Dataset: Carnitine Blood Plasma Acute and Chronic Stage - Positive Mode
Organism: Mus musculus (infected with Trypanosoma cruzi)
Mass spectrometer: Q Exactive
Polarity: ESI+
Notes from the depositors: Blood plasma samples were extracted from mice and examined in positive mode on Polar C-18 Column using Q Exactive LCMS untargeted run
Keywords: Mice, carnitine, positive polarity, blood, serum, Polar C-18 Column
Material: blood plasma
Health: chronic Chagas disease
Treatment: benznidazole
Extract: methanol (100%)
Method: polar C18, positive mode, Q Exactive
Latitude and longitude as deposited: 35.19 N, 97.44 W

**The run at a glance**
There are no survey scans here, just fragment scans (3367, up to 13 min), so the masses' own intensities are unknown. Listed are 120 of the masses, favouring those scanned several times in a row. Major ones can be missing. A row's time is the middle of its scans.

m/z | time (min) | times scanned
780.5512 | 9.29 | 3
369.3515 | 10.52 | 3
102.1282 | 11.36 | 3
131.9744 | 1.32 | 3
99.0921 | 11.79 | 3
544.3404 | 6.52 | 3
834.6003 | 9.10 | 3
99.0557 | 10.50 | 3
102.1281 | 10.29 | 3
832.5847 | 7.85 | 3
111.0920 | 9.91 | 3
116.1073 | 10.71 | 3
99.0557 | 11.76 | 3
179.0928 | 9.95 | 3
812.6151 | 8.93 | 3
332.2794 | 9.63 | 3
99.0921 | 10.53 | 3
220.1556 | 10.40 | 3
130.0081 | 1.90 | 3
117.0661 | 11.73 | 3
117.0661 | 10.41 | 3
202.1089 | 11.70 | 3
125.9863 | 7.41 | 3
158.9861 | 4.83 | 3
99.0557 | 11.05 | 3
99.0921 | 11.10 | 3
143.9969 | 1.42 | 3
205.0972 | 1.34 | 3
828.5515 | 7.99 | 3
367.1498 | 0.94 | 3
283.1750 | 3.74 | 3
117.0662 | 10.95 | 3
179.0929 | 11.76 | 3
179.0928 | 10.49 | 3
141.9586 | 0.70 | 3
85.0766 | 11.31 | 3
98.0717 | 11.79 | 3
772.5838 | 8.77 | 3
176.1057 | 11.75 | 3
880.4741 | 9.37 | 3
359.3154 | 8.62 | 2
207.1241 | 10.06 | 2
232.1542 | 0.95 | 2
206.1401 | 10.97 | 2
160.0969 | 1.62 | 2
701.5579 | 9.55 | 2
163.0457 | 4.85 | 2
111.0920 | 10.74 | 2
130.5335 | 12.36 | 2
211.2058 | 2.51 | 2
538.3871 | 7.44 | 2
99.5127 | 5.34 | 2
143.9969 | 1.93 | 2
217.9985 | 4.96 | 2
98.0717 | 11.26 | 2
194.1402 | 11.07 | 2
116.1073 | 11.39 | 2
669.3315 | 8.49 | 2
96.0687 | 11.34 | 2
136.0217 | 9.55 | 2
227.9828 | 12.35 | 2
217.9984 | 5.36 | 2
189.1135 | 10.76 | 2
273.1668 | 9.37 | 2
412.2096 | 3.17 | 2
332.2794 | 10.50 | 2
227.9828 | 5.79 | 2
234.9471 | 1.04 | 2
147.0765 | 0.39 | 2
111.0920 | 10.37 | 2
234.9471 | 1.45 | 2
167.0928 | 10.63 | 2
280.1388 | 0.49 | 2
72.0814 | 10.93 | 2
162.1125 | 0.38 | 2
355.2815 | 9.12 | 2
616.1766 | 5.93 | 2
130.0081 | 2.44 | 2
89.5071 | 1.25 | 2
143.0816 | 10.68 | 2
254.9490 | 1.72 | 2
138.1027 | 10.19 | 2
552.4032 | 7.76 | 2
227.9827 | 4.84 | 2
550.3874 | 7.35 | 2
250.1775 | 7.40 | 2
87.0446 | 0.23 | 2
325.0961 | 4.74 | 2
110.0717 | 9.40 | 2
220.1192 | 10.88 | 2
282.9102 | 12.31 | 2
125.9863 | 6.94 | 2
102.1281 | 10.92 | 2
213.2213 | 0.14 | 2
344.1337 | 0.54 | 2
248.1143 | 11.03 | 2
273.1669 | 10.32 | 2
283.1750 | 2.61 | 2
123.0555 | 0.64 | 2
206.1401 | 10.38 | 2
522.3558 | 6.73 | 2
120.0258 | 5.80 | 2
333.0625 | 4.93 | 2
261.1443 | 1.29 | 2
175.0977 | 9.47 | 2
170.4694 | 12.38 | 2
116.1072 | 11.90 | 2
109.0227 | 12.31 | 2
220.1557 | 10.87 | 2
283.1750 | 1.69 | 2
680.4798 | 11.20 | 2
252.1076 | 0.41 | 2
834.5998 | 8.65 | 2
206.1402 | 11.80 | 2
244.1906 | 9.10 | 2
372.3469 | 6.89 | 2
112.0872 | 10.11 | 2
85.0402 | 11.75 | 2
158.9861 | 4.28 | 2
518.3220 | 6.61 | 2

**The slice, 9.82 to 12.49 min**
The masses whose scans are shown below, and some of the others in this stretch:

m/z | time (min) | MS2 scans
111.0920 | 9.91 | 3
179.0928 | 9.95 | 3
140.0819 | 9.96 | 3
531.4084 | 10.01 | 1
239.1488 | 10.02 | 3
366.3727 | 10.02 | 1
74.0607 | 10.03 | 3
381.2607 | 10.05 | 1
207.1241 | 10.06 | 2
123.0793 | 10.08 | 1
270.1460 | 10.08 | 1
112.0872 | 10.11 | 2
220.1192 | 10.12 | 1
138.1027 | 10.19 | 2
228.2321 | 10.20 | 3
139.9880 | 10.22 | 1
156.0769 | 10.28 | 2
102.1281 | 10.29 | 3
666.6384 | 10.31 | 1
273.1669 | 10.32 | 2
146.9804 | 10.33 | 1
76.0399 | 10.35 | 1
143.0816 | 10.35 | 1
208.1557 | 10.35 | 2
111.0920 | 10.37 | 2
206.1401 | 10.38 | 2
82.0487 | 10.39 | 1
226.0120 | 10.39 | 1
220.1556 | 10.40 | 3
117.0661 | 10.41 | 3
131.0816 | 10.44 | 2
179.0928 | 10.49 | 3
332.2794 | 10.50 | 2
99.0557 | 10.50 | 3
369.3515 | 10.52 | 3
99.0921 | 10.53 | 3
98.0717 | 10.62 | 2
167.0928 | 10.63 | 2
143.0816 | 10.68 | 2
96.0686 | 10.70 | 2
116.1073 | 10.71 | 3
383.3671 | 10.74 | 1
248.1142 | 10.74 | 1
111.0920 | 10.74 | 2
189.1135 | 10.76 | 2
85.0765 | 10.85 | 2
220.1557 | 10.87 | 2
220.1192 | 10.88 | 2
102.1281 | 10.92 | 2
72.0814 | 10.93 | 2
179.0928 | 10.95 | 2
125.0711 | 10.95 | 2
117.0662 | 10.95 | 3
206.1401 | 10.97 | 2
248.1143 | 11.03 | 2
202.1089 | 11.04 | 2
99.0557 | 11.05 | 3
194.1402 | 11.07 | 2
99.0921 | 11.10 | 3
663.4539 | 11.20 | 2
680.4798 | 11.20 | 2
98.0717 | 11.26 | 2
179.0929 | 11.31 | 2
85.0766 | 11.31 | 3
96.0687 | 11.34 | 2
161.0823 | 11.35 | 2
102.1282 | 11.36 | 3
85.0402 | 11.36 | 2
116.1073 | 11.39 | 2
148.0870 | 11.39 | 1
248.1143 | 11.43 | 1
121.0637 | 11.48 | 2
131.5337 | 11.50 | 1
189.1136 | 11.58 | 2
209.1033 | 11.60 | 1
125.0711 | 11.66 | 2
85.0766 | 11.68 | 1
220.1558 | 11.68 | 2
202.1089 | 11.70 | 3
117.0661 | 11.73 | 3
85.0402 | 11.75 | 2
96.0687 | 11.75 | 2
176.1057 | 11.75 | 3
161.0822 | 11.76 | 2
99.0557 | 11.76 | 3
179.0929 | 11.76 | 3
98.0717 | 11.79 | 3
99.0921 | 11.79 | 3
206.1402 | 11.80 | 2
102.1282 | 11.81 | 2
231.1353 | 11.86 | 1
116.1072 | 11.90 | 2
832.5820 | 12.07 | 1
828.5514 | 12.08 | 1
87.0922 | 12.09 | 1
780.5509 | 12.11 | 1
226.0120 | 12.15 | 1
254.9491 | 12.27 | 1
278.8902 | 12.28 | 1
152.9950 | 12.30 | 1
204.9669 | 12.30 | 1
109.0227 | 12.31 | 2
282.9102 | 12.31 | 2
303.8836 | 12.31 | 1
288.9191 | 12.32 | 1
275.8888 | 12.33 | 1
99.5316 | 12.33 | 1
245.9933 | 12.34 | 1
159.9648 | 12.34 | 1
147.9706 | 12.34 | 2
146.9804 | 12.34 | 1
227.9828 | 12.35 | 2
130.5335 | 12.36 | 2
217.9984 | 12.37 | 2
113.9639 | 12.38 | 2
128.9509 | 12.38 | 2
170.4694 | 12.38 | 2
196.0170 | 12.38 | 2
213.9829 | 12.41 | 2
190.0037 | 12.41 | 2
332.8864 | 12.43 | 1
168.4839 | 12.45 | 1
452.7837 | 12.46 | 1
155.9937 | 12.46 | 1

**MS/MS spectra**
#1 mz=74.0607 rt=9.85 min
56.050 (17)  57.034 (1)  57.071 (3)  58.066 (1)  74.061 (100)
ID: Ion formula probably C3H8NO+. (p = 0.89).
Peak formulas, by exact mass: 56.050 C3H6N+; 57.034 C3H5O+; 74.061 C3H8NO+ (precursor)
Ranked candidates for C3H7NO [M+H]+: 2-aminoprop-2-en-1-ol, C=C(N)CO: 15%; N-Methylacetamide, CNC(C)=O: 11%; Propanamide, CCC(N)=O: 9%; 3-aminoprop-2-en-1-ol, NC=CCO: 8%; Aminoacetone, CC(=O)CN: 7%; something else: 50%

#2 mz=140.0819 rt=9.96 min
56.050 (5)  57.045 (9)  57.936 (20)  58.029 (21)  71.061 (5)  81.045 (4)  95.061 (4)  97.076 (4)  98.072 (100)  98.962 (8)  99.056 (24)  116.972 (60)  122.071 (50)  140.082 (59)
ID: Ion C6H10N3O+, likely [M+H]+ of C6H9N3O; structure open. (p = 0.85).
Peak formulas, by exact mass: 56.050 C3H6N+; 57.045 C2H5N2+; 58.029 C2H4NO+; 71.061 C3H7N2+; 98.072 C4H8N3+; 99.056 C4H7N2O+; 122.071 C6H8N3+; 140.082 C6H10N3O+ (precursor)

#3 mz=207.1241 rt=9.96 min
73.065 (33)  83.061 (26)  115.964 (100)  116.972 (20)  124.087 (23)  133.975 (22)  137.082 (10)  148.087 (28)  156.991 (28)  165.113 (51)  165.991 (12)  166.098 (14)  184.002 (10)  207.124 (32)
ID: Ion formula probably C10H15N4O+.

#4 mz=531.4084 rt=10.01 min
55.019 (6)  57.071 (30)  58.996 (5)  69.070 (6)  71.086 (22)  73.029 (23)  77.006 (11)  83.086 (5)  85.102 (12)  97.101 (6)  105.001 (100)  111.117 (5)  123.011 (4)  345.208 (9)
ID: Likely CCCCCCCCCCCCOC(=O)CCSCCC(=O)OCCCCCCC(O)CCCCC or a close isomer (C30H58O5S, [M+H]+). (p = 0.87). Likely class: Carboxylic acids and derivatives.
Peak formulas, by exact mass: 55.019 C3H3O+; 57.071 C4H9+; 58.996 C2H3S+; 69.070 C5H9+; 71.086 C5H11+; 73.029 C3H5O2+; 77.006 C2H5OS+; 83.086 C6H11+; 85.102 C6H13+; 97.101 C7H13+; 105.001 C3H5O2S+; 111.117 C8H15+

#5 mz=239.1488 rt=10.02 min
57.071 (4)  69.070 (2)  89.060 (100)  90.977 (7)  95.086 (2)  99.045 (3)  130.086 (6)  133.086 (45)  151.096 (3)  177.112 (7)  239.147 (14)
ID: Likely pentaethylene glycol, OCCOCCOCCOCCOCCO (C10H22O6, [M+H]+). (p = 0.90). Likely class: Organooxygen compounds.
Peak formulas, by exact mass: 89.060 C4H9O2+ from *CCOCCO; 133.086 C6H13O3+ from *CCOCCOCCO; 177.112 C8H17O4+ from *CCOCCOCCOCCO; 239.147 C10H23O6+ (precursor)
Ranked candidates for C10H22O6 [M+H]+: pentaethylene glycol, OCCOCCOCCOCCOCCO: 90%; something else: 10%

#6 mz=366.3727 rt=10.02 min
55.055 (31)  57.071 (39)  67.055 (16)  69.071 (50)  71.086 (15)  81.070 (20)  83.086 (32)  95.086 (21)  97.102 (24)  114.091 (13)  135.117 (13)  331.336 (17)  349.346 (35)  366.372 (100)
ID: Ion C24H48NO+, likely [M+H]+ of C24H47NO; structure open. (p = 0.94). Likely class: Fatty Acyls.
Peak formulas, by exact mass: 55.055 C4H7+; 57.071 C4H9+; 67.055 C5H7+; 69.071 C5H9+; 71.086 C5H11+; 81.070 C6H9+; 83.086 C6H11+; 95.086 C7H11+; 97.102 C7H13+; 114.091 C6H12NO+; 135.117 C10H15+; 331.336 C24H43+; 366.372 C24H48NO+ (precursor)

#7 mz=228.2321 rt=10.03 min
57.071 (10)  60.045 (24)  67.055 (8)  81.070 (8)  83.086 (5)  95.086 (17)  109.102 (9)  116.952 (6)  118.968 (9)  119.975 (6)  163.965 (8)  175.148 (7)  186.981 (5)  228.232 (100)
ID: Ion C14H30NO+, likely [M+H]+ of C14H29NO; structure open. (p = 0.86).
Peak formulas, by exact mass: 57.071 C4H9+; 60.045 C2H6NO+; 67.055 C5H7+; 81.070 C6H9+; 83.086 C6H11+; 95.086 C7H11+; 109.102 C8H13+; 228.232 C14H30NO+ (precursor)
Ranked candidates for C14H29NO [M+H]+: Tetradecanamide, CCCCCCCCCCCCCC(N)=O: 15%; N-dodecylacetamide, CCCCCCCCCCCCNC(C)=O: 7%; something else: 78%

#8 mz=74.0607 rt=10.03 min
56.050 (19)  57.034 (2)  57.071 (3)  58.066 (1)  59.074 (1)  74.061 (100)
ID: Ion formula probably C3H8NO+. (p = 0.89).
Peak formulas, by exact mass: 56.050 C3H6N+; 57.034 C3H5O+; 74.061 C3H8NO+ (precursor)
Ranked candidates for C3H7NO [M+H]+: 2-aminoprop-2-en-1-ol, C=C(N)CO: 15%; N-Methylacetamide, CNC(C)=O: 11%; Propanamide, CCC(N)=O: 9%; 3-aminoprop-2-en-1-ol, NC=CCO: 8%; Aminoacetone, CC(=O)CN: 7%; something else: 50%

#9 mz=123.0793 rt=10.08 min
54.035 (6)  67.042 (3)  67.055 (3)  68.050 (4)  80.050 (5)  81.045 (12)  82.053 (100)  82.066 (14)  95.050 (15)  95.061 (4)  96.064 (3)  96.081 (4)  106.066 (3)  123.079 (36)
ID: Low-mass fragments fit 95.050 C6H7O+, 82.066 C5H8N+, 81.045 C4H5N2+, 80.050 C5H6N+. Formula: undetermined. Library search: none.

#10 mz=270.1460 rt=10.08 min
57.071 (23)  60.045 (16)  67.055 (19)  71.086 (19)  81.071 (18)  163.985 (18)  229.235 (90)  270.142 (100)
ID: Low-mass fragments fit 81.071 C6H9+, 71.086 C5H11+, 67.055 C5H7+, 60.045 C2H6NO+, 57.071 C4H9+. Formula: undetermined. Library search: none.

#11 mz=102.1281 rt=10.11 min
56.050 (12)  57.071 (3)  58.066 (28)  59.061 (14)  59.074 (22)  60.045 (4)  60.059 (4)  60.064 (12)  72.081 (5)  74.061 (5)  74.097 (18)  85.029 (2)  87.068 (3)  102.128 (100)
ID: Tentatively Triethylamine, CCN(CC)CC (C6H15N, [M+H]+). (p = 0.58). Likely class: Organonitrogen compounds.
Peak formulas, by exact mass: 57.071 C4H9+; 58.066 C3H8N+; 72.081 C4H10N+; 74.097 C4H12N+; 102.128 C6H16N+ (precursor)
Ranked candidates for C6H15N [M+H]+: Triethylamine, CCN(CC)CC: 58%; N,N-dimethylbutylamine, CCCCN(C)C: 4%; hexylamine, CCCCCCN: 3%; something else: 35%

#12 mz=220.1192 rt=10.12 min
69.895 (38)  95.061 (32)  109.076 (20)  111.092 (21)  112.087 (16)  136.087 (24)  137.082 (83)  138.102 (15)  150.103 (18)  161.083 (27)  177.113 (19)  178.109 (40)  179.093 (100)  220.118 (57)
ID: Mass differences fit C2H2O to 178.109, HNCO to 177.113. Candidate ion formulas, none certain: C10H14N5O+, score 0.81. Assuming C10H14N5O+: fragments: 179.093 C8H11N4O+, 178.109 C8H12N5+, 161.083 C8H9N4+, 150.103 C8H12N3+, 138.102 C7H12N3+, 137.082 C6H9N4+, 136.087 C7H10N3+, 112.087 C5H10N3+, 111.092 C6H11N2+, 109.076 C6H9N2+, 95.061 C5H7N2+. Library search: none.

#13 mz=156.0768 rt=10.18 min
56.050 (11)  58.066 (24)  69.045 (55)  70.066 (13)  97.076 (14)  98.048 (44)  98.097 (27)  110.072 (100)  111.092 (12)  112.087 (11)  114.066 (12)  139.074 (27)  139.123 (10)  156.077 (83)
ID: Ion C6H10N3O2+, likely [M+H]+ of C6H9N3O2; structure open. (p = 0.84).
Peak formulas, by exact mass: 56.050 C3H6N+; 58.066 C3H8N+; 69.045 C3H5N2+; 70.066 C4H8N+; 97.076 C5H9N2+; 110.072 C5H8N3+; 112.087 C5H10N3+; 114.066 C4H8N3O+; 139.074 C6H9N3O+•; 156.077 C6H10N3O2+ (precursor)
Ranked candidates for C6H9N3O2 [M+H]+: histidine, NC(Cc1c[nH]cn1)C(=O)O: 13%; 3-(1-Pyrazolyl)-alanine, NC(Cn1cccn1)C(=O)O: 7%; 2-(pyrazol-1-ylamino)propanoic acid, CC(Nn1cccn1)C(=O)O: 7%; something else: 73%

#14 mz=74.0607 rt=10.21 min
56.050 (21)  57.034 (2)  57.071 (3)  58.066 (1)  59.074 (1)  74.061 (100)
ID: Ion formula probably C3H8NO+. (p = 0.89).
Peak formulas, by exact mass: 56.050 C3H6N+; 57.034 C3H5O+; 74.061 C3H8NO+ (precursor)
Ranked candidates for C3H7NO [M+H]+: 2-aminoprop-2-en-1-ol, C=C(N)CO: 15%; N-Methylacetamide, CNC(C)=O: 11%; Propanamide, CCC(N)=O: 9%; 3-aminoprop-2-en-1-ol, NC=CCO: 8%; Aminoacetone, CC(=O)CN: 7%; something else: 50%

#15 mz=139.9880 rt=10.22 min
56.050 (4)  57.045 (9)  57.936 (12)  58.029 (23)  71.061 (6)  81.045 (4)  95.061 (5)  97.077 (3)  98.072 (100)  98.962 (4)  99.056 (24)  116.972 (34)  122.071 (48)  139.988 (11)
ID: Formula: undetermined. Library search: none.

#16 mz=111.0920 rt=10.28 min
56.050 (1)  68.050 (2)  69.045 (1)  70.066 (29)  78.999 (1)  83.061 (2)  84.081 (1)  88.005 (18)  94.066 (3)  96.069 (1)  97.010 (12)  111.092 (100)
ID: Composition C6H11N2+; not identified further.

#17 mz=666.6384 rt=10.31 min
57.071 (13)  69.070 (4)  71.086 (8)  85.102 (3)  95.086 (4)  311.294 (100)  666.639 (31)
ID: [M]+ of C42H84NO4; a weak lead is dimethylbis[2-(octadecanoyloxy)ethyl]azanium, CCCCCCCCCCCCCCCCCC(=O)OCC[N+](C)(C)CCOC(=O)CCCCCCCCCCCCCCCCC or something close to it. (p = 0.59). Likely class: Fatty Acyls.
Peak formulas, by exact mass: 57.071 C4H9+; 69.070 C5H9+; 71.086 C5H11+; 311.294 C20H39O2+; 666.639 C42H84NO4+ (precursor)

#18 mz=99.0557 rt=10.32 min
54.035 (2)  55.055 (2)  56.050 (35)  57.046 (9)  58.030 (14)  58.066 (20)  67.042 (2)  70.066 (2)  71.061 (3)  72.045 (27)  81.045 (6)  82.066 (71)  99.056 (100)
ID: Ion C4H7N2O+, likely [M+H]+ of C4H6N2O; structure open.

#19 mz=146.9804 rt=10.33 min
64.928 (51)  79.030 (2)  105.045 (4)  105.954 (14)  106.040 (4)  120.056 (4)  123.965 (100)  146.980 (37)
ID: Reads as magnesium adduct ion (MgC2H4N2O2Cl+). (p = 0.69)

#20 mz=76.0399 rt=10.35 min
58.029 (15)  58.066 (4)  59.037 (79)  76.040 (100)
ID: Ion formula probably C2H6NO2+. (p = 0.67).
Peak formulas, by exact mass: 58.029 C2H4NO+; 76.040 C2H6NO2+ (precursor)
Ranked candidates for C2H5NO2 [M+H]+: N,N-dihydroxyethenamine, C=CN(O)O: 11%; Glycine, NCC(=O)O: 8%; Nitroethane, CC[N+](=O)[O-]: 6%; 2-hydroxyacetamide, NC(=O)CO: 5%; Acetohydroxamic acid, CC(=O)NO: 4%; something else: 66%

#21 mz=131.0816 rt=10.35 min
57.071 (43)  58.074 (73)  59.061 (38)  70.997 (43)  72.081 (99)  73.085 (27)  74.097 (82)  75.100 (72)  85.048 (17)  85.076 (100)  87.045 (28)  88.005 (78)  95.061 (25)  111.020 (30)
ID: Ion C5H11N2O2+, likely [M+H]+ of C5H10N2O2; structure open.

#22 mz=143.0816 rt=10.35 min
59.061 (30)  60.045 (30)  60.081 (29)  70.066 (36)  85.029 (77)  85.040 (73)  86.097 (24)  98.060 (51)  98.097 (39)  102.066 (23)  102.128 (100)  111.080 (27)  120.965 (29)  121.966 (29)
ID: Composition C6H11N2O2+; not identified further. (p = 0.98).
Peak formulas, by exact mass: 59.061 C2H7N2+; 60.045 C2H6NO+; 60.081 C3H10N+; 70.066 C4H8N+; 85.029 C4H5O2+; 85.040 C3H5N2O+; 98.060 C5H8NO+

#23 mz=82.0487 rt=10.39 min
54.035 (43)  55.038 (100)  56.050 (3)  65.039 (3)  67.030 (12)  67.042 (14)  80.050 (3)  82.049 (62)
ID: Mass differences fit HCN to 55.038. Formula: undetermined. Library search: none.

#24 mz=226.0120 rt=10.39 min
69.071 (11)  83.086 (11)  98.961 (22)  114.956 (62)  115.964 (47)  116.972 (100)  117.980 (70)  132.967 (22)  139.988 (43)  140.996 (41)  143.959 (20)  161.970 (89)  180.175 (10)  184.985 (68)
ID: Reads as inorganic or metal-containing ion. (p = 0.80)

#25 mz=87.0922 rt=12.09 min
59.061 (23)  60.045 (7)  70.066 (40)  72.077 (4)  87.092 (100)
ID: Ion C4H11N2+, likely [M+H]+ of C4H10N2; structure open. (p = 0.83).
Peak formulas, by exact mass: 59.061 C2H7N2+; 70.066 C4H8N+; 87.092 C4H11N2+ (precursor)

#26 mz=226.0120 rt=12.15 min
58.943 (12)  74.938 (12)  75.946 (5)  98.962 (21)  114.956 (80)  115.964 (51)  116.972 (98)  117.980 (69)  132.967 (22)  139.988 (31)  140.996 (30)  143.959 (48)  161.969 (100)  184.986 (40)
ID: Reads as inorganic or metal-containing ion. (p = 0.80)

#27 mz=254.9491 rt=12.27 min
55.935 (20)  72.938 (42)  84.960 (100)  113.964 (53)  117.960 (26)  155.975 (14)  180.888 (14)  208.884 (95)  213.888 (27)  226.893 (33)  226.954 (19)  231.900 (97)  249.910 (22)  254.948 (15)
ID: Reads as iron adduct ion (FeC4H9NO6S+). (p = 0.77)

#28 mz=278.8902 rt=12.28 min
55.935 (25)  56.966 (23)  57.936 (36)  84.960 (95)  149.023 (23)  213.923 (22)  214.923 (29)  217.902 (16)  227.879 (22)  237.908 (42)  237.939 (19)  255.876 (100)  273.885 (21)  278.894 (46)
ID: Reads as inorganic or metal-containing ion. (p = 0.80)

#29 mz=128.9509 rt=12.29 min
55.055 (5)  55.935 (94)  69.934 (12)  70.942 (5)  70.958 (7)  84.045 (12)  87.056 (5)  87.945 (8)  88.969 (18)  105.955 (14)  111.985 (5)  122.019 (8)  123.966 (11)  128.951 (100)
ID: Reads as inorganic or metal-containing ion. (p = 0.80)

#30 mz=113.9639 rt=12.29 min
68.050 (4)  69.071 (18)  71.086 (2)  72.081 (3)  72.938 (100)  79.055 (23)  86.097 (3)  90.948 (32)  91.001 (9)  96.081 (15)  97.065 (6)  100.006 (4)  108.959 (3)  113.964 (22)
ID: Reads as iron adduct ion (FeC2H4NO+). (p = 0.97)

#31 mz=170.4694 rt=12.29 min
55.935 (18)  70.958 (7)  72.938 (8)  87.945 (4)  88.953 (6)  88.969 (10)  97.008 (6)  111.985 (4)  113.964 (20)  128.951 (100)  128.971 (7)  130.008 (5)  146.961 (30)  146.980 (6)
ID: Reads as inorganic or metal-containing ion. (p = 0.80)

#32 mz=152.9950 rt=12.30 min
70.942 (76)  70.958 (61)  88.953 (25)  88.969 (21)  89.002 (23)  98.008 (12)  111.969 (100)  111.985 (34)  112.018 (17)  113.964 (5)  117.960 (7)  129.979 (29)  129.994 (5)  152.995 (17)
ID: Reads as inorganic or metal-containing ion. (p = 0.80)

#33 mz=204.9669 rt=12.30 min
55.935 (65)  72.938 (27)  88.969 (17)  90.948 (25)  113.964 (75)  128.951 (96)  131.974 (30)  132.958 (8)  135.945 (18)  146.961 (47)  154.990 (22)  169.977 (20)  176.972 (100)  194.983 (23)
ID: Reads as inorganic or metal-containing ion. (p = 0.80)

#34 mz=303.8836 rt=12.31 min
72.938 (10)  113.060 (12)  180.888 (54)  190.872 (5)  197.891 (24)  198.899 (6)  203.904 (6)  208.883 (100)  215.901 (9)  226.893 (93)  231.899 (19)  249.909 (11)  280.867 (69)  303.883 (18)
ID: Reads as inorganic or metal-containing ion. (p = 0.80)

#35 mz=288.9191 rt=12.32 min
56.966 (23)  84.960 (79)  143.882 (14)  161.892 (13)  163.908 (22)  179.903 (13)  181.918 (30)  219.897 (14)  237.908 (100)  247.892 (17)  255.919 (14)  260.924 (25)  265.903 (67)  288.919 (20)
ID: Reads as inorganic or metal-containing ion. (p = 0.80)

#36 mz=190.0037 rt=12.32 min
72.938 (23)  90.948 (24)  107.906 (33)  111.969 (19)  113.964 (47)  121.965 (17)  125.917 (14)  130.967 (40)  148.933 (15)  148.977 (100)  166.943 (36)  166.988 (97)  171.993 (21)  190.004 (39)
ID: Reads as inorganic or metal-containing ion. (p = 0.80)

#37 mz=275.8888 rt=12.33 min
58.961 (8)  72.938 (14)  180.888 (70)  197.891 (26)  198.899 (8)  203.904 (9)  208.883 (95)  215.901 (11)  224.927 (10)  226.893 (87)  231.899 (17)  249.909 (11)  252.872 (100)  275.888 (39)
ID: Reads as inorganic or metal-containing ion. (p = 0.80)

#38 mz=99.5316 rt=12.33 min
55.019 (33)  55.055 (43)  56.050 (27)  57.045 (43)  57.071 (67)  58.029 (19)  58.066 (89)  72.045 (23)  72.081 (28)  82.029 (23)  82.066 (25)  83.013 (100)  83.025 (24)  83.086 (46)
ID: Formula: undetermined. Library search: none.

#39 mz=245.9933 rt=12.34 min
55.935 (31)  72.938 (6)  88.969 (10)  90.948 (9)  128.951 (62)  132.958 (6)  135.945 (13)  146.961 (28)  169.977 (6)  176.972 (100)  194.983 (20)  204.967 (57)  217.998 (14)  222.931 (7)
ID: Reads as inorganic or metal-containing ion. (p = 0.80)

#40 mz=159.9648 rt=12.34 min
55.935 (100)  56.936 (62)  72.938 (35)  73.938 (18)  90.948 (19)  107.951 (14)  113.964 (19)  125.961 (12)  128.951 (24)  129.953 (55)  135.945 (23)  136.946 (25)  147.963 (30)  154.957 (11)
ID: Reads as inorganic or metal-containing ion. (p = 0.80)

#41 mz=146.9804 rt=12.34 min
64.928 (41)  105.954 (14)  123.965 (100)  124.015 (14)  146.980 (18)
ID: Reads as inorganic or metal-containing ion. (p = 0.80)

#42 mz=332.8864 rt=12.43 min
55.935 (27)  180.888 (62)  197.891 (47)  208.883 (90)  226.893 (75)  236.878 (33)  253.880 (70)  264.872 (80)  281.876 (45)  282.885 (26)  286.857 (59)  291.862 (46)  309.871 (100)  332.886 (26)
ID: Reads as inorganic or metal-containing ion. (p = 0.80)

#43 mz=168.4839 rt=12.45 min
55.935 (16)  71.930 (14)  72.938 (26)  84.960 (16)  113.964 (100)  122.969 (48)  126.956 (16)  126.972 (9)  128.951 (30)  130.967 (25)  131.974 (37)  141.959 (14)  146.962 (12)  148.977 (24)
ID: Reads as inorganic or metal-containing ion. (p = 0.80)

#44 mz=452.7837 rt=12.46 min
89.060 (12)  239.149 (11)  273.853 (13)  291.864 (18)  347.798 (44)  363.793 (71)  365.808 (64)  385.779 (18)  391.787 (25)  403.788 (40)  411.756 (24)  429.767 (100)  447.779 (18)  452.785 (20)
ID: Reads as inorganic or metal-containing ion. (p = 0.80)

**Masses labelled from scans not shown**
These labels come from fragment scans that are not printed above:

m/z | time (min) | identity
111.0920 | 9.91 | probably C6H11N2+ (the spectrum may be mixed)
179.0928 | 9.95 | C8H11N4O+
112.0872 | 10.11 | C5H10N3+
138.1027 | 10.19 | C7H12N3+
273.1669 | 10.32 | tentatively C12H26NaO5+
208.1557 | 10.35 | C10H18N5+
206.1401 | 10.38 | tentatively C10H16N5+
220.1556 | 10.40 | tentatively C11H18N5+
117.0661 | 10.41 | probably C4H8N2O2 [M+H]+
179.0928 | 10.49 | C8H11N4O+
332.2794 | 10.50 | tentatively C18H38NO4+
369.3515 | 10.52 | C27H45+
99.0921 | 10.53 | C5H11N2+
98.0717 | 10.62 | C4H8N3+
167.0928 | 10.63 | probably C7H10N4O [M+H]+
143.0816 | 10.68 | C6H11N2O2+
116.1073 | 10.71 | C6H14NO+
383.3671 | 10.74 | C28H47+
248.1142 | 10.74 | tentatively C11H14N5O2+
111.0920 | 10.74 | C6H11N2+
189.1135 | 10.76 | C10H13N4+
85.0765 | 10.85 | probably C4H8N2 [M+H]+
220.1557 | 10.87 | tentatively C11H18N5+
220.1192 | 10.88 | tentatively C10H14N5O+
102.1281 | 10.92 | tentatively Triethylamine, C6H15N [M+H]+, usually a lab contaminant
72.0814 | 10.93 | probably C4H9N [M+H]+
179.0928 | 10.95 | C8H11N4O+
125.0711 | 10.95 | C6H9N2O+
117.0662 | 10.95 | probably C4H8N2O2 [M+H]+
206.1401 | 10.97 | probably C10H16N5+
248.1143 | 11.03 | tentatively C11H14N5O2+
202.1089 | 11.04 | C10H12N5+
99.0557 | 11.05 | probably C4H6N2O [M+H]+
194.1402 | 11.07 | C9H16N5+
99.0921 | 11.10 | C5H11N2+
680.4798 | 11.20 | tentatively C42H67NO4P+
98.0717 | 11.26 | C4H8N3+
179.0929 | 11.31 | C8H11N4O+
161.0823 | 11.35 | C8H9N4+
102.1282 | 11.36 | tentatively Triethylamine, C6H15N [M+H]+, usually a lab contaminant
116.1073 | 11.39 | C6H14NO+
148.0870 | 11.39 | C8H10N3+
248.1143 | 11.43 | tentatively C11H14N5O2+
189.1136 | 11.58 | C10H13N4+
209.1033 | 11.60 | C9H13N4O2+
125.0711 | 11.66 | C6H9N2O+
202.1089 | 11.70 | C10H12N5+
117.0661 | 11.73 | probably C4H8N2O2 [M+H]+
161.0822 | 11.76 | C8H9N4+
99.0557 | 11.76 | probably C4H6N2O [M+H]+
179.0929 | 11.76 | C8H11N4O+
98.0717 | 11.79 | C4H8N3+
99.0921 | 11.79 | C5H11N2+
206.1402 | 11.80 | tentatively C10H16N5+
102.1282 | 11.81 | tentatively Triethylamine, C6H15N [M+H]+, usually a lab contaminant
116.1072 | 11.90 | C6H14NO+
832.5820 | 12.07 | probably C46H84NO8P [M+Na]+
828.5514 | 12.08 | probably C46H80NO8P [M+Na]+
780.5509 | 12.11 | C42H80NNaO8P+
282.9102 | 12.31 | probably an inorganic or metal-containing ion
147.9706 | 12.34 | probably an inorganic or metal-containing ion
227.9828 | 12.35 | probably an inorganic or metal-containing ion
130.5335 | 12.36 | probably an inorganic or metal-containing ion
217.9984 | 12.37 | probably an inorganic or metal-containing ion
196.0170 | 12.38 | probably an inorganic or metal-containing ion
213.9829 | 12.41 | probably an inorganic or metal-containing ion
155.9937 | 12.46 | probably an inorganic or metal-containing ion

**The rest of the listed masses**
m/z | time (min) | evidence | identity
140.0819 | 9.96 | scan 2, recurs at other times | probably C6H9N3O [M+H]+ (perhaps background, or a peak's tail)
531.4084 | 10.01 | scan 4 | likely CCCCCCCCCCCCOC(=O)CCSCCC(=O)OCCCCCCC(O)CCCCC or an isomer, C30H58O5S [M+H]+, usually a lab contaminant
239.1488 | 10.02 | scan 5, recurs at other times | likely pentaethylene glycol, C10H22O6 [M+H]+, usually a lab contaminant (perhaps background, or a peak's tail)
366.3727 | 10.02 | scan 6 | probably C24H47NO [M+H]+
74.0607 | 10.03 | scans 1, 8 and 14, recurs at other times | tentatively C3H8NO+ (perhaps background, or a peak's tail)
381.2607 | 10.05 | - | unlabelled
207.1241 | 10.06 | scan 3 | tentatively C10H15N4O+
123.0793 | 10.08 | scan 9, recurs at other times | unlabelled (perhaps background, or a peak's tail)
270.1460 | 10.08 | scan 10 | unlabelled
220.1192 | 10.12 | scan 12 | unlabelled
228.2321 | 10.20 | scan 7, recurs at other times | probably C14H29NO [M+H]+ (perhaps background, or a peak's tail)
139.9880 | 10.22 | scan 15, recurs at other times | unlabelled (perhaps background, or a peak's tail)
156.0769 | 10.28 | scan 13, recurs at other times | probably C6H9N3O2 [M+H]+ (perhaps background, or a peak's tail)
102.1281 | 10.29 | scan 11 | tentatively Triethylamine, C6H15N [M+H]+, usually a lab contaminant
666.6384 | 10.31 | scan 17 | tentatively dimethylbis[2-(octadecanoyloxy)ethyl]azanium or an isomer, C42H84NO4 [M]+, usually a lab contaminant
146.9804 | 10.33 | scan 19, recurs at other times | probably a magnesium adduct ion (perhaps background, or a peak's tail)
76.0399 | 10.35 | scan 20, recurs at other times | tentatively C2H6NO2+ (perhaps background, or a peak's tail)
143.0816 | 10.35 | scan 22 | C6H11N2O2+
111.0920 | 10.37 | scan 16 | probably C6H11N2+
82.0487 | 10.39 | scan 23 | unlabelled
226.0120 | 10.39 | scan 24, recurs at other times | probably an inorganic or metal-containing ion (perhaps background, or a peak's tail)
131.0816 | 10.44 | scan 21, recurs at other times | probably C5H10N2O2 [M+H]+ (perhaps background, or a peak's tail)
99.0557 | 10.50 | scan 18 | probably C4H6N2O [M+H]+
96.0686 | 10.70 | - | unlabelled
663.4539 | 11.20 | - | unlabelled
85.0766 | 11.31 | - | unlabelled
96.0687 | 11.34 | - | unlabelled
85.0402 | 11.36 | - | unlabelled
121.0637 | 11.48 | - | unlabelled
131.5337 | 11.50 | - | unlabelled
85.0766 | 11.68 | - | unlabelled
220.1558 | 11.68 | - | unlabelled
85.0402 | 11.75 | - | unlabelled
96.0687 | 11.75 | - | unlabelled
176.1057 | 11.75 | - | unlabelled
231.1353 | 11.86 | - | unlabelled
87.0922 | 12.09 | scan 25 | probably C4H10N2 [M+H]+
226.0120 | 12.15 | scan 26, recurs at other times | probably an inorganic or metal-containing ion (perhaps background, or a peak's tail)
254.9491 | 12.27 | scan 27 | probably an iron adduct ion
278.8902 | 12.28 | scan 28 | probably an inorganic or metal-containing ion
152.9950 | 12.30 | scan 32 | probably an inorganic or metal-containing ion
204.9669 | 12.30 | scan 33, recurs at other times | probably an inorganic or metal-containing ion (perhaps background, or a peak's tail)
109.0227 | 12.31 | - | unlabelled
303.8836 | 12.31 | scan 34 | probably an inorganic or metal-containing ion
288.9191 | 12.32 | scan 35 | probably an inorganic or metal-containing ion
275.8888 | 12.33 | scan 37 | probably an inorganic or metal-containing ion
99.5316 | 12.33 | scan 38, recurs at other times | unlabelled (perhaps background, or a peak's tail)
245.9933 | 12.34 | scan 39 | probably an inorganic or metal-containing ion
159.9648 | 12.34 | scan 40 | probably an inorganic or metal-containing ion
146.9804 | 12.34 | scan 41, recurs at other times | probably an inorganic or metal-containing ion (perhaps background, or a peak's tail)
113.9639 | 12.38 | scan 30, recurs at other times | probably an iron adduct ion (perhaps background, or a peak's tail)
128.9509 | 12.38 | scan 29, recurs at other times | probably an inorganic or metal-containing ion (perhaps background, or a peak's tail)
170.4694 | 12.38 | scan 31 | probably an inorganic or metal-containing ion
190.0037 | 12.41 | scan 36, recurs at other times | probably an inorganic or metal-containing ion (perhaps background, or a peak's tail)
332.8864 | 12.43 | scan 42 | probably an inorganic or metal-containing ion
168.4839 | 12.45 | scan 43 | probably an inorganic or metal-containing ion
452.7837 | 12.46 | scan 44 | probably an inorganic or metal-containing ion